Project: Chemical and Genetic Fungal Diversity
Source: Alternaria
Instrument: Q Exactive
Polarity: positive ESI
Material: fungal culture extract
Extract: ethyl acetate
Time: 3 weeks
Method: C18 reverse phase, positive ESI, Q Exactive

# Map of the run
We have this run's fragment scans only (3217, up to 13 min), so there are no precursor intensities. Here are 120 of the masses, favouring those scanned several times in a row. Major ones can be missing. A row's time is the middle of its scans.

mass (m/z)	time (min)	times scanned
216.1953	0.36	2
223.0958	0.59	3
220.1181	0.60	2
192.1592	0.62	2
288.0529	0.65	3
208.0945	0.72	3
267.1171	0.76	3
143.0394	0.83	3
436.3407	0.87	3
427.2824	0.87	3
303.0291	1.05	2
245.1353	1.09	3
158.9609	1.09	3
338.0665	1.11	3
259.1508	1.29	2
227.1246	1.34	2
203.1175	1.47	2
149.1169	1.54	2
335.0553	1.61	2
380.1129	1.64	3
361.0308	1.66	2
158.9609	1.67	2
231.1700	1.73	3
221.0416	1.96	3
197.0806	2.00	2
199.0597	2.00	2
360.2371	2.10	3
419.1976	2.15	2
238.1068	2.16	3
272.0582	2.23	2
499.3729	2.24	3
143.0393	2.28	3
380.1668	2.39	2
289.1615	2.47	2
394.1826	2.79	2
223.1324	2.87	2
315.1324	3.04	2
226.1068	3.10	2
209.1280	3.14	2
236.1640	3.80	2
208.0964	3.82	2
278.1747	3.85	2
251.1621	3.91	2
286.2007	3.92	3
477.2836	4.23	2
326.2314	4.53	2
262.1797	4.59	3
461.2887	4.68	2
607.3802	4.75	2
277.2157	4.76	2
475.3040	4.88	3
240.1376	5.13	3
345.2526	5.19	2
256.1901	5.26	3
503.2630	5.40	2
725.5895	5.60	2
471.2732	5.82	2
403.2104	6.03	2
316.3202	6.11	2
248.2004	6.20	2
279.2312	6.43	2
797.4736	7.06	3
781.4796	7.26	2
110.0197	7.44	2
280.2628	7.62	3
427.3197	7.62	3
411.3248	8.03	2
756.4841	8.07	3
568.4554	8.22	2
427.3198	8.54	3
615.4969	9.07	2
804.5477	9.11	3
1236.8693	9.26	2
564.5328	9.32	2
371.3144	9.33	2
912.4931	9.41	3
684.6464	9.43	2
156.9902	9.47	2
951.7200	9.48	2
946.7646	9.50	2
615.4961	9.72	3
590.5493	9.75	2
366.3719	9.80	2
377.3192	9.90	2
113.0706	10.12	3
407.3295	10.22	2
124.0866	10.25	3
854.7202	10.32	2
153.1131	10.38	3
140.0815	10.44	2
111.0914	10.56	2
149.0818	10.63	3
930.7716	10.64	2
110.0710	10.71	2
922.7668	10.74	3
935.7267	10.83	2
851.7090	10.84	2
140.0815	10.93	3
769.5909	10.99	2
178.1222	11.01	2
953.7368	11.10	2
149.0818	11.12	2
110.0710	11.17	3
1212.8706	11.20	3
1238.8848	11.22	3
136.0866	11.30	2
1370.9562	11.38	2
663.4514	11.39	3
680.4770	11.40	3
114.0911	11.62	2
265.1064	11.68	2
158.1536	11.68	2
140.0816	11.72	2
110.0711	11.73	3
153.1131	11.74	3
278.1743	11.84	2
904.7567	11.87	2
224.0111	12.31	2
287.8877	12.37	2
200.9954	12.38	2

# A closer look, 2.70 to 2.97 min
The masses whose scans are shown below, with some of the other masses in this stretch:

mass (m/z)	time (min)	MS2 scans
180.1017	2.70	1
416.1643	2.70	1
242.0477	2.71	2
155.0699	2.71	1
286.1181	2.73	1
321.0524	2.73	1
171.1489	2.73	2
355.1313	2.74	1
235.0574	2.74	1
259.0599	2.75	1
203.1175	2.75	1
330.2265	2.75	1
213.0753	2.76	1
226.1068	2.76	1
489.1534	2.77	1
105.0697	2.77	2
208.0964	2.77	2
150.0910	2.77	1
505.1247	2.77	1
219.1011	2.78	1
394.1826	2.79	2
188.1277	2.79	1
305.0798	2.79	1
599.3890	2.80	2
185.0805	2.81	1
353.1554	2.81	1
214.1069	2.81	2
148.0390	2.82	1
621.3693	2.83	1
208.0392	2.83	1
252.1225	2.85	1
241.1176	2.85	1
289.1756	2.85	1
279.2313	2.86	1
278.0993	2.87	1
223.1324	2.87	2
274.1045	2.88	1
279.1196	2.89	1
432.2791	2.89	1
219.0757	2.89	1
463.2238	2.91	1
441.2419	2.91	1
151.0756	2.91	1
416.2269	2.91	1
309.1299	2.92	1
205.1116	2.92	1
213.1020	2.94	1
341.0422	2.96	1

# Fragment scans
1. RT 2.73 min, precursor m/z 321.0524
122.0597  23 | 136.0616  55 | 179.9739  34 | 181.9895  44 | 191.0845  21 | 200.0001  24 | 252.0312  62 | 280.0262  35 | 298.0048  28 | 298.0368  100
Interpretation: Reads as iron adduct ion (FeC13H17N2O4+).

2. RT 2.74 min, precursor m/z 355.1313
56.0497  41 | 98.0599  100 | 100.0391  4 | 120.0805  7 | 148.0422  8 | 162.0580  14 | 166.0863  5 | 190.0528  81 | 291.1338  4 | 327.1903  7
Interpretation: Ion C16H23N2O5S+, likely [M+H]+ of C16H22N2O5S; structure open.
Chance of each structure for C16H22N2O5S [M+H]+: CC(=O)NC(CCS(C)=O)C(=O)NC(Cc1ccccc1)C(=O)O (in silico) 11% | other 89%
Peak assignments: m/z 56.0497 C3H6N+ | m/z 98.0599 C5H8NO+ | m/z 100.0391 C4H6NO2+ | m/z 120.0805 C8H10N+ | m/z 148.0422 C5H10NO2S+ | m/z 162.0580 C6H12NO2S+ | m/z 166.0863 C9H12NO2+ | m/z 190.0528 C7H12NO3S+ | m/z 291.1338 C15H19N2O4+ loss of CH4OS

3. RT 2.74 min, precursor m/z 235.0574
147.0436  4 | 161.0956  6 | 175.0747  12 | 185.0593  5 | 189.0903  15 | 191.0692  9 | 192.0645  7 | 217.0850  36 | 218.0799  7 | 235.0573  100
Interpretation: Ion formula C10H12NaO5+; adduct and structure open. Another ion of the same compound would help confirm this.

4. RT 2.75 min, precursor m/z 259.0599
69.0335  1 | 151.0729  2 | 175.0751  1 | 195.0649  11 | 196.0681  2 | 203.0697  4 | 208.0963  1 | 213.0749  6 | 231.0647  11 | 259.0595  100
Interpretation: Ion formula C14H11O5+; adduct and structure open. This scan alone may not settle the call.

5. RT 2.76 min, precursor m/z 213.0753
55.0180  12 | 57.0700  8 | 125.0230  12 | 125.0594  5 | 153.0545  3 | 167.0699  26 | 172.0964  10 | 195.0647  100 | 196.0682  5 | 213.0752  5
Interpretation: Ion formula C10H13O5+; adduct and structure open.
Peak assignments: m/z 55.0180 C3H3O+ | m/z 57.0700 C4H9+ | m/z 125.0230 C6H5O3+ loss of C4H8O2 | m/z 125.0594 C7H9O2+ loss of C3H4O3 | m/z 167.0699 C9H11O3+ loss of CH2O2 | m/z 195.0647 C10H11O4+ loss of H2O | m/z 213.0752 precursor

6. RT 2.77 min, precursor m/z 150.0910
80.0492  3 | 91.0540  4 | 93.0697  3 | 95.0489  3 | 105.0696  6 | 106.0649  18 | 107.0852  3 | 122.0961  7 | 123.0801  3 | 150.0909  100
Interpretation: Ion formula C9H12NO+; adduct and structure open.
Peak assignments: m/z 80.0492 C5H6N+ loss of C4H6O | m/z 91.0540 C7H7+ loss of C2H5NO | m/z 93.0697 C7H9+ loss of C2H3NO | m/z 95.0489 C6H7O+ loss of C3H5N | m/z 105.0696 C8H9+ loss of CH3NO | m/z 106.0649 C7H8N+ loss of C2H4O | m/z 107.0852 C8H11+ loss of HNCO | m/z 122.0961 C8H12N+ loss of CO | m/z 123.0801 C8H11O+ loss of HCN | m/z 150.0909 precursor

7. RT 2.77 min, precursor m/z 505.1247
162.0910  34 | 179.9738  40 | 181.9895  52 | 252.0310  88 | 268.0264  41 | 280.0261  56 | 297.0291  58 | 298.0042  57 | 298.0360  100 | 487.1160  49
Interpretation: Reads as iron adduct ion (FeC16H35NO11S+).

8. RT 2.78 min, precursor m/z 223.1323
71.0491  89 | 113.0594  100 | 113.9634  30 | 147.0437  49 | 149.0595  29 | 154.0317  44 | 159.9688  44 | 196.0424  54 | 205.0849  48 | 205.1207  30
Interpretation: Ion formula C13H19O3+; adduct and structure open.
Peak assignments: m/z 71.0491 C4H7O+ | m/z 113.0594 C6H9O2+ | m/z 149.0595 C9H9O2+ loss of C4H10O

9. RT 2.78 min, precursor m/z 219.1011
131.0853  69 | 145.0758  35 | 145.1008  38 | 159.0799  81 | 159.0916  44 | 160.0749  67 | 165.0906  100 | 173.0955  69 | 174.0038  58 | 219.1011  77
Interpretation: Ion formula C13H15O3+; adduct and structure open.
Peak assignments: m/z 131.0853 C10H11+ loss of C3H4O3 | m/z 145.1008 C11H13+ loss of C2H2O3 | m/z 159.0799 C11H11O+ loss of C2H4O2 | m/z 165.0906 C10H13O2+ loss of C3H2O | m/z 173.0955 C12H13O+ loss of CH2O2 | m/z 219.1011 precursor

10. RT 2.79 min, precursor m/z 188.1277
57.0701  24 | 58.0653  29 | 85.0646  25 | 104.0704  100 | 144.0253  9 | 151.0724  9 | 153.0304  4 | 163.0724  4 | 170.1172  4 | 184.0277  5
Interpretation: Ion C9H18NO3+, likely [M+H]+ of C9H17NO3; structure open. Class: Carboxylic acids and derivatives.
Peak assignments: m/z 57.0701 C4H9+ | m/z 58.0653 C3H8N+ | m/z 85.0646 C5H9O+ | m/z 104.0704 C4H10NO2+ loss of C5H8O | m/z 170.1172 C9H16NO2+ loss of H2O

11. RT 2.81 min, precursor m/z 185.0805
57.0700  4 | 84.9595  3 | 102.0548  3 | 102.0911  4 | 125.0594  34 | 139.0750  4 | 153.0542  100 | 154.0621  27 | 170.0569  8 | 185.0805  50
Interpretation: 3,4,5-Trimethoxyphenol, C9H12O4, [M+H]+, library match (level 2). SMILES COc1cc(O)cc(OC)c1OC.
Peak assignments: m/z 125.0594 C7H9O2+ loss of C2H4O2 | m/z 153.0542 C8H9O3+ loss of CH4O | m/z 154.0621 C8H10O3+• | m/z 185.0805 precursor

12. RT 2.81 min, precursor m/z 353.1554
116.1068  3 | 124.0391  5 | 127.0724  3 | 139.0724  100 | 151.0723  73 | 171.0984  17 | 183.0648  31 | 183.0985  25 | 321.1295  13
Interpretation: Best ion formula, uncertain: C14H21N6O5+.
Peak assignments: m/z 124.0391 C6H6NO2+ | m/z 183.0648 C9H11O4+ | m/z 183.0985 C6H11N6O+ | m/z 321.1295 C13H17N6O4+ loss of CH4O

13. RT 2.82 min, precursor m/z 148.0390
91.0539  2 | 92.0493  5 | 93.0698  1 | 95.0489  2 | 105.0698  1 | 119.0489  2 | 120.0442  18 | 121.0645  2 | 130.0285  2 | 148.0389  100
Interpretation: Ion formula C8H6NO2+; adduct and structure open.
Chance of each structure for C8H5NO2 [M+H]+: Isatin, O=C1C(O)=Nc2ccccc21 22% | Phthalimide, O=C1N=C(O)c2ccccc21 9% | other 69%
Peak assignments: m/z 92.0493 C6H6N+ loss of C2O2 | m/z 120.0442 C7H6NO+ loss of CO | m/z 148.0389 precursor

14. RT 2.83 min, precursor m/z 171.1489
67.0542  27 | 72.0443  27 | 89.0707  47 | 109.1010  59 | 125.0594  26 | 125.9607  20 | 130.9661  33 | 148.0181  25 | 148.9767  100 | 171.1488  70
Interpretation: Ion formula C9H19N2O+; adduct and structure open. This scan alone may not settle the call.

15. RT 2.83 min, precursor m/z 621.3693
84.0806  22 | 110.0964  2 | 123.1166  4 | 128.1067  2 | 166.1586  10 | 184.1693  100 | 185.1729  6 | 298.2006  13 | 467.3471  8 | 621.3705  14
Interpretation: Small ions: 166.1586 C11H20N+, 84.0806 C5H10N+. Formula candidates: C28H53N4O11+, score 0.19. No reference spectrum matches.

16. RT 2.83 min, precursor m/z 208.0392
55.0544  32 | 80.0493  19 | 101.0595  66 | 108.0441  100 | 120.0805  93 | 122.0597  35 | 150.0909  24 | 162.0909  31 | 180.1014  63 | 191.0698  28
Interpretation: Reads as calcium adduct ion (CaC7H10N3O2+). This scan alone may not settle the call.

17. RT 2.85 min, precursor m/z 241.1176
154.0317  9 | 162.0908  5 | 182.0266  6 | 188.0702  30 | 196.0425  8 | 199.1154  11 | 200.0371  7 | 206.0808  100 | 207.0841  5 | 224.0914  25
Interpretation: Ion C11H17N2O4+, likely [M+NH4]+ of C11H13NO4; structure open.
Peak assignments: m/z 162.0908 C10H12NO+ loss of CH5NO3 | m/z 188.0702 C11H10NO2+ loss of 2 H2O + NH3 | m/z 206.0808 C11H12NO3+ loss of H2O + NH3 | m/z 224.0914 C11H14NO4+ loss of NH3

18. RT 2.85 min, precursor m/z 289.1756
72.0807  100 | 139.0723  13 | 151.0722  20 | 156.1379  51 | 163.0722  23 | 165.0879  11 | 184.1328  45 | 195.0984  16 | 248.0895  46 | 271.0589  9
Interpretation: Small ions: 156.1379 C9H18NO+, 72.0807 C4H10N+. No formula scored well. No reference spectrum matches.

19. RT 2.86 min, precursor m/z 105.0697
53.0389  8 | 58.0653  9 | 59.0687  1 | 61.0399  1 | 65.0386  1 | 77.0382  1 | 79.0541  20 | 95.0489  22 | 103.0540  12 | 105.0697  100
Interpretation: Ion formula C8H9+; adduct and structure open.

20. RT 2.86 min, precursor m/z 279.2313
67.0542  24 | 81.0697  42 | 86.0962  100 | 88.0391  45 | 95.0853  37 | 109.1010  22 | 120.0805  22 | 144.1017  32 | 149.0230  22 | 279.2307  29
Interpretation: Small ions: 109.1010 C8H13+, 95.0853 C7H11+, 86.0962 C5H12N+, 81.0697 C6H9+, 67.0542 C5H7+. No formula scored well. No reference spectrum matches.

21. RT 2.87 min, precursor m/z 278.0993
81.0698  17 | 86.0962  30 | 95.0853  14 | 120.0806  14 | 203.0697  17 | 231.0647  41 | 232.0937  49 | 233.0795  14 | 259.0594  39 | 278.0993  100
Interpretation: Best ion formula, uncertain: C12H17NNaO5+. Another ion of the same compound would help confirm this.
Peak assignments: m/z 81.0698 C6H9+ | m/z 86.0962 C5H12N+ | m/z 95.0853 C7H11+ | m/z 120.0806 C8H10N+ | m/z 203.0697 C12H11O3+ | m/z 232.0937 C11H15NNaO3+ loss of CH2O2 | m/z 278.0993 precursor

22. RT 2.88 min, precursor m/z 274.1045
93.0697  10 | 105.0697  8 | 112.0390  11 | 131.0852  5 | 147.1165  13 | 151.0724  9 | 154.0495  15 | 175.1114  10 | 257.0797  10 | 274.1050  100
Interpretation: Best ion formula, uncertain: C13H17NNaO4+.
Peak assignments: m/z 93.0697 C7H9+ | m/z 105.0697 C8H9+ | m/z 112.0390 C5H6NO2+ | m/z 131.0852 C10H11+ | m/z 147.1165 C11H15+ | m/z 151.0724 C7H12NaO2+ | m/z 154.0495 C7H8NO3+ | m/z 175.1114 C12H15O+ loss of CH2NNaO3 | m/z 274.1050 precursor

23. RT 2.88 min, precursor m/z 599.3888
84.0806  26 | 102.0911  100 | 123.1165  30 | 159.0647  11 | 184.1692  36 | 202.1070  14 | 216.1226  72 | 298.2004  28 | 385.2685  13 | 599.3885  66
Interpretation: Formula candidates: C31H55N2O9+, score 0.66. Under C31H55N2O9+: fragments: 385.2685 C20H37N2O5+, 298.2004 C16H28NO4+, 216.1226 C10H18NO4+, 202.1070 C9H16NO4+, 184.1692 C11H22NO+, 159.0647 C7H11O4+, 123.1165 C9H15+, 102.0911 C5H12NO+, 84.0806 C5H10N+. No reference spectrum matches.

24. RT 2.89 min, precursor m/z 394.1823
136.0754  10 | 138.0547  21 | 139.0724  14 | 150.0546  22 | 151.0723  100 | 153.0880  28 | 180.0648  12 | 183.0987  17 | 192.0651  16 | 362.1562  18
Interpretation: Losses from the precursor: CH4O to 362.1562. Small ions: 138.0547 C7H8NO2+, 136.0754 C8H10NO+. Formula candidates: C18H29NNaO7+, score 0.16. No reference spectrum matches.

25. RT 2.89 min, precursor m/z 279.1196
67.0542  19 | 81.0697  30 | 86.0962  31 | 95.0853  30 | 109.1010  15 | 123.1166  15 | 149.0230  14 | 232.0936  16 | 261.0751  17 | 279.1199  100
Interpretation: Small ions: 123.1166 C9H15+, 109.1010 C8H13+, 95.0853 C7H11+, 86.0962 C5H12N+, 81.0697 C6H9+, 67.0542 C5H7+. No formula scored well. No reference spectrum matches.

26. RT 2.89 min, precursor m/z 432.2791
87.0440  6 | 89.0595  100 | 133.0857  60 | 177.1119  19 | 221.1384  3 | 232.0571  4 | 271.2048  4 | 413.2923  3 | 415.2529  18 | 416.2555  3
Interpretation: Likely Nonaethylene glycol, OCCOCCOCCOCCOCCOCCOCCOCCOCCO (C18H38O10, [M+NH4]+).
Chance of each structure for C18H38O10 [M+NH4]+: Nonaethylene glycol, OCCOCCOCCOCCOCCOCCOCCOCCOCCO 88% | other 12%
Peak assignments: m/z 87.0440 C4H7O2+ | m/z 89.0595 C4H9O2+ from *CCOCCO | m/z 133.0857 C6H13O3+ from *CCOCCOCCO | m/z 177.1119 C8H17O4+ from *CCOCCOCCOCCO | m/z 415.2529 C18H39O10+ loss of NH3

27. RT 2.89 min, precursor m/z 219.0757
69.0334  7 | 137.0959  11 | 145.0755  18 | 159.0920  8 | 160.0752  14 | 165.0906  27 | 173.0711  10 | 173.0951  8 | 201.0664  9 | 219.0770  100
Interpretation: Best ion formula, uncertain: C11H11N2O3+.

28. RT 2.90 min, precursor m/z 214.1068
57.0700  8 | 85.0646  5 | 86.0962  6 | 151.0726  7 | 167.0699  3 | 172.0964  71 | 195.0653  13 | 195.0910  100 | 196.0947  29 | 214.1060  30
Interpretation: Best ion formula, uncertain: C10H16NO4+.

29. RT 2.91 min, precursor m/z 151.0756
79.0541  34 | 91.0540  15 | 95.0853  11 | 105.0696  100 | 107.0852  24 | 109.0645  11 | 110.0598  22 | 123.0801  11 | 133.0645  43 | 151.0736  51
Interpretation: Ion formula C9H11O2+; adduct and structure open.
Peak assignments: m/z 79.0541 C6H7+ loss of C3H4O2 | m/z 91.0540 C7H7+ loss of C2H4O2 | m/z 95.0853 C7H11+ loss of C2O2 | m/z 105.0696 C8H9+ loss of CH2O2 | m/z 107.0852 C8H11+ loss of CO2 | m/z 109.0645 C7H9O+ loss of C2H2O | m/z 123.0801 C8H11O+ loss of CO | m/z 133.0645 C9H9O+ loss of H2O | m/z 151.0736 precursor

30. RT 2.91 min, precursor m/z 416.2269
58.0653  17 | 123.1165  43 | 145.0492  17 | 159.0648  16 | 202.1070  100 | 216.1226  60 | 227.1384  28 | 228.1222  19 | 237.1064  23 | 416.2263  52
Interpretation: Ion C20H34NO8+, likely [M+H]+ of C20H33NO8; structure open.
Chance of each structure for C20H33NO8 [M+H]+: COC(=O)CCC(=O)OC1CC(C)(C)N(CCOC(=O)CCC(=O)O)C(C)(C)C1 (in silico) 21% | other 79%
Peak assignments: m/z 58.0653 C3H8N+ | m/z 123.1165 C9H15+ | m/z 145.0492 C6H9O4+ | m/z 159.0648 C7H11O4+ | m/z 202.1070 C9H16NO4+ | m/z 216.1226 C10H18NO4+ | m/z 228.1222 C11H18NO4+ | m/z 416.2263 precursor

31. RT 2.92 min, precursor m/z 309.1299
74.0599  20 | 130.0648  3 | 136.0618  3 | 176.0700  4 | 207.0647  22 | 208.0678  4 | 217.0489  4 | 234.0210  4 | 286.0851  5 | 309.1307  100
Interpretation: Best ion formula, uncertain: C14H22NaO6+. Another ion of the same compound would help confirm this.

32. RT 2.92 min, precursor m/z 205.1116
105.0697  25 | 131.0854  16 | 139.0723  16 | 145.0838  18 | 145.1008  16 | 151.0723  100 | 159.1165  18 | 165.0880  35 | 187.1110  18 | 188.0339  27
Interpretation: Small ions: 131.0854 C10H11+. No formula scored well. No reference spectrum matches.

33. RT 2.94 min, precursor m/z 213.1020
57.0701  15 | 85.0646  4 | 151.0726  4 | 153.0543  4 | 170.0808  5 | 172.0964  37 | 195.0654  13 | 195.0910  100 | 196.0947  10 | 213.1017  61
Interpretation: Ion C13H13N2O+, likely [M+H]+ of C13H12N2O; structure open.
Chance of each structure for C13H12N2O [M+H]+: Cordysinin C, CC(O)c1nccc2c1[nH]c1ccccc12 16% | 2-(9H-beta-Carbolin-1-yl)ethanol, OCCc1nccc2c1[nH]c1ccccc12 10% | other 74%
Peak assignments: m/z 195.0910 C13H11N2+ loss of H2O | m/z 213.1017 precursor

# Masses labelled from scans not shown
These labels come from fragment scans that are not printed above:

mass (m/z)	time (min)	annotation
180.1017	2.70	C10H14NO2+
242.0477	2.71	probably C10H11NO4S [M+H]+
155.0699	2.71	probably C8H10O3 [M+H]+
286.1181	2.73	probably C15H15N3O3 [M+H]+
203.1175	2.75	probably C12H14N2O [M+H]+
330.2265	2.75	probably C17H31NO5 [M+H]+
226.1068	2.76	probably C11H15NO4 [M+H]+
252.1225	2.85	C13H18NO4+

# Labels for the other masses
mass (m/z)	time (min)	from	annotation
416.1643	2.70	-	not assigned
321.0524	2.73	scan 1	probably an iron adduct ion
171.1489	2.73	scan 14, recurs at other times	probably C9H19N2O+ (perhaps background, or a peak's tail)
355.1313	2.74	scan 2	probably C16H22N2O5S [M+H]+
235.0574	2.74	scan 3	probably C10H12NaO5+
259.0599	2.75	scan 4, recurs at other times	probably C14H11O5+ (perhaps background, or a peak's tail)
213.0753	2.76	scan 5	C10H13O5+
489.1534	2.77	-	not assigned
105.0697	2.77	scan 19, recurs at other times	probably C8H9+ (perhaps background, or a peak's tail)
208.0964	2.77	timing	probably [M+H-H2O]+ of the molecule that gives 226.1068 (C11H15NO4)
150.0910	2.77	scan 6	C9H12NO+
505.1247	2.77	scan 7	probably an iron adduct ion
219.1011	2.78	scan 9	C13H15O3+
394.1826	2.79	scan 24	not assigned
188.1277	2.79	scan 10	probably C9H17NO3 [M+H]+
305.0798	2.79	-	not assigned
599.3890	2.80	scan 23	not assigned
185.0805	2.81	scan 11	putatively 3,4,5-Trimethoxyphenol, C9H12O4 [M+H]+
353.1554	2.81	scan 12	tentatively C14H21N6O5+
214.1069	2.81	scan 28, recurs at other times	tentatively C10H16NO4+ (perhaps background, or a peak's tail)
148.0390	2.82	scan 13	C8H6NO2+
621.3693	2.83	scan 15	not assigned
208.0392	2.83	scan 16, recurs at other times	probably a calcium adduct ion (perhaps background, or a peak's tail)
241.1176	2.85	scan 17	probably C11H13NO4 [M+NH4]+
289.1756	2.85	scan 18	not assigned
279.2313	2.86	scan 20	not assigned
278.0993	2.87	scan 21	tentatively C12H17NNaO5+
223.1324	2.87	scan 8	C13H19O3+
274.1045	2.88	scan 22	tentatively C13H17NNaO4+
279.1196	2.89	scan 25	not assigned
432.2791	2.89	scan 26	likely Nonaethylene glycol, C18H38O10 [M+NH4]+, usually a lab contaminant
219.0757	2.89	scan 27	tentatively C11H11N2O3+
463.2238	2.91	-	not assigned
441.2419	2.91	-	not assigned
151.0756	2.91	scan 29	C9H11O2+
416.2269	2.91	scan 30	probably C20H33NO8 [M+H]+
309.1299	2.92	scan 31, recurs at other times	tentatively C14H22NaO6+ (perhaps background, or a peak's tail)
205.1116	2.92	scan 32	not assigned
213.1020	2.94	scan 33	probably C13H12N2O [M+H]+
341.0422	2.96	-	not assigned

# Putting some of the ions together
- At 2.76 min, 2 masses probably come from one molecule, C11H15NO4: 226.1068 [M+H]+ and 208.0964 [M+H-H2O]+.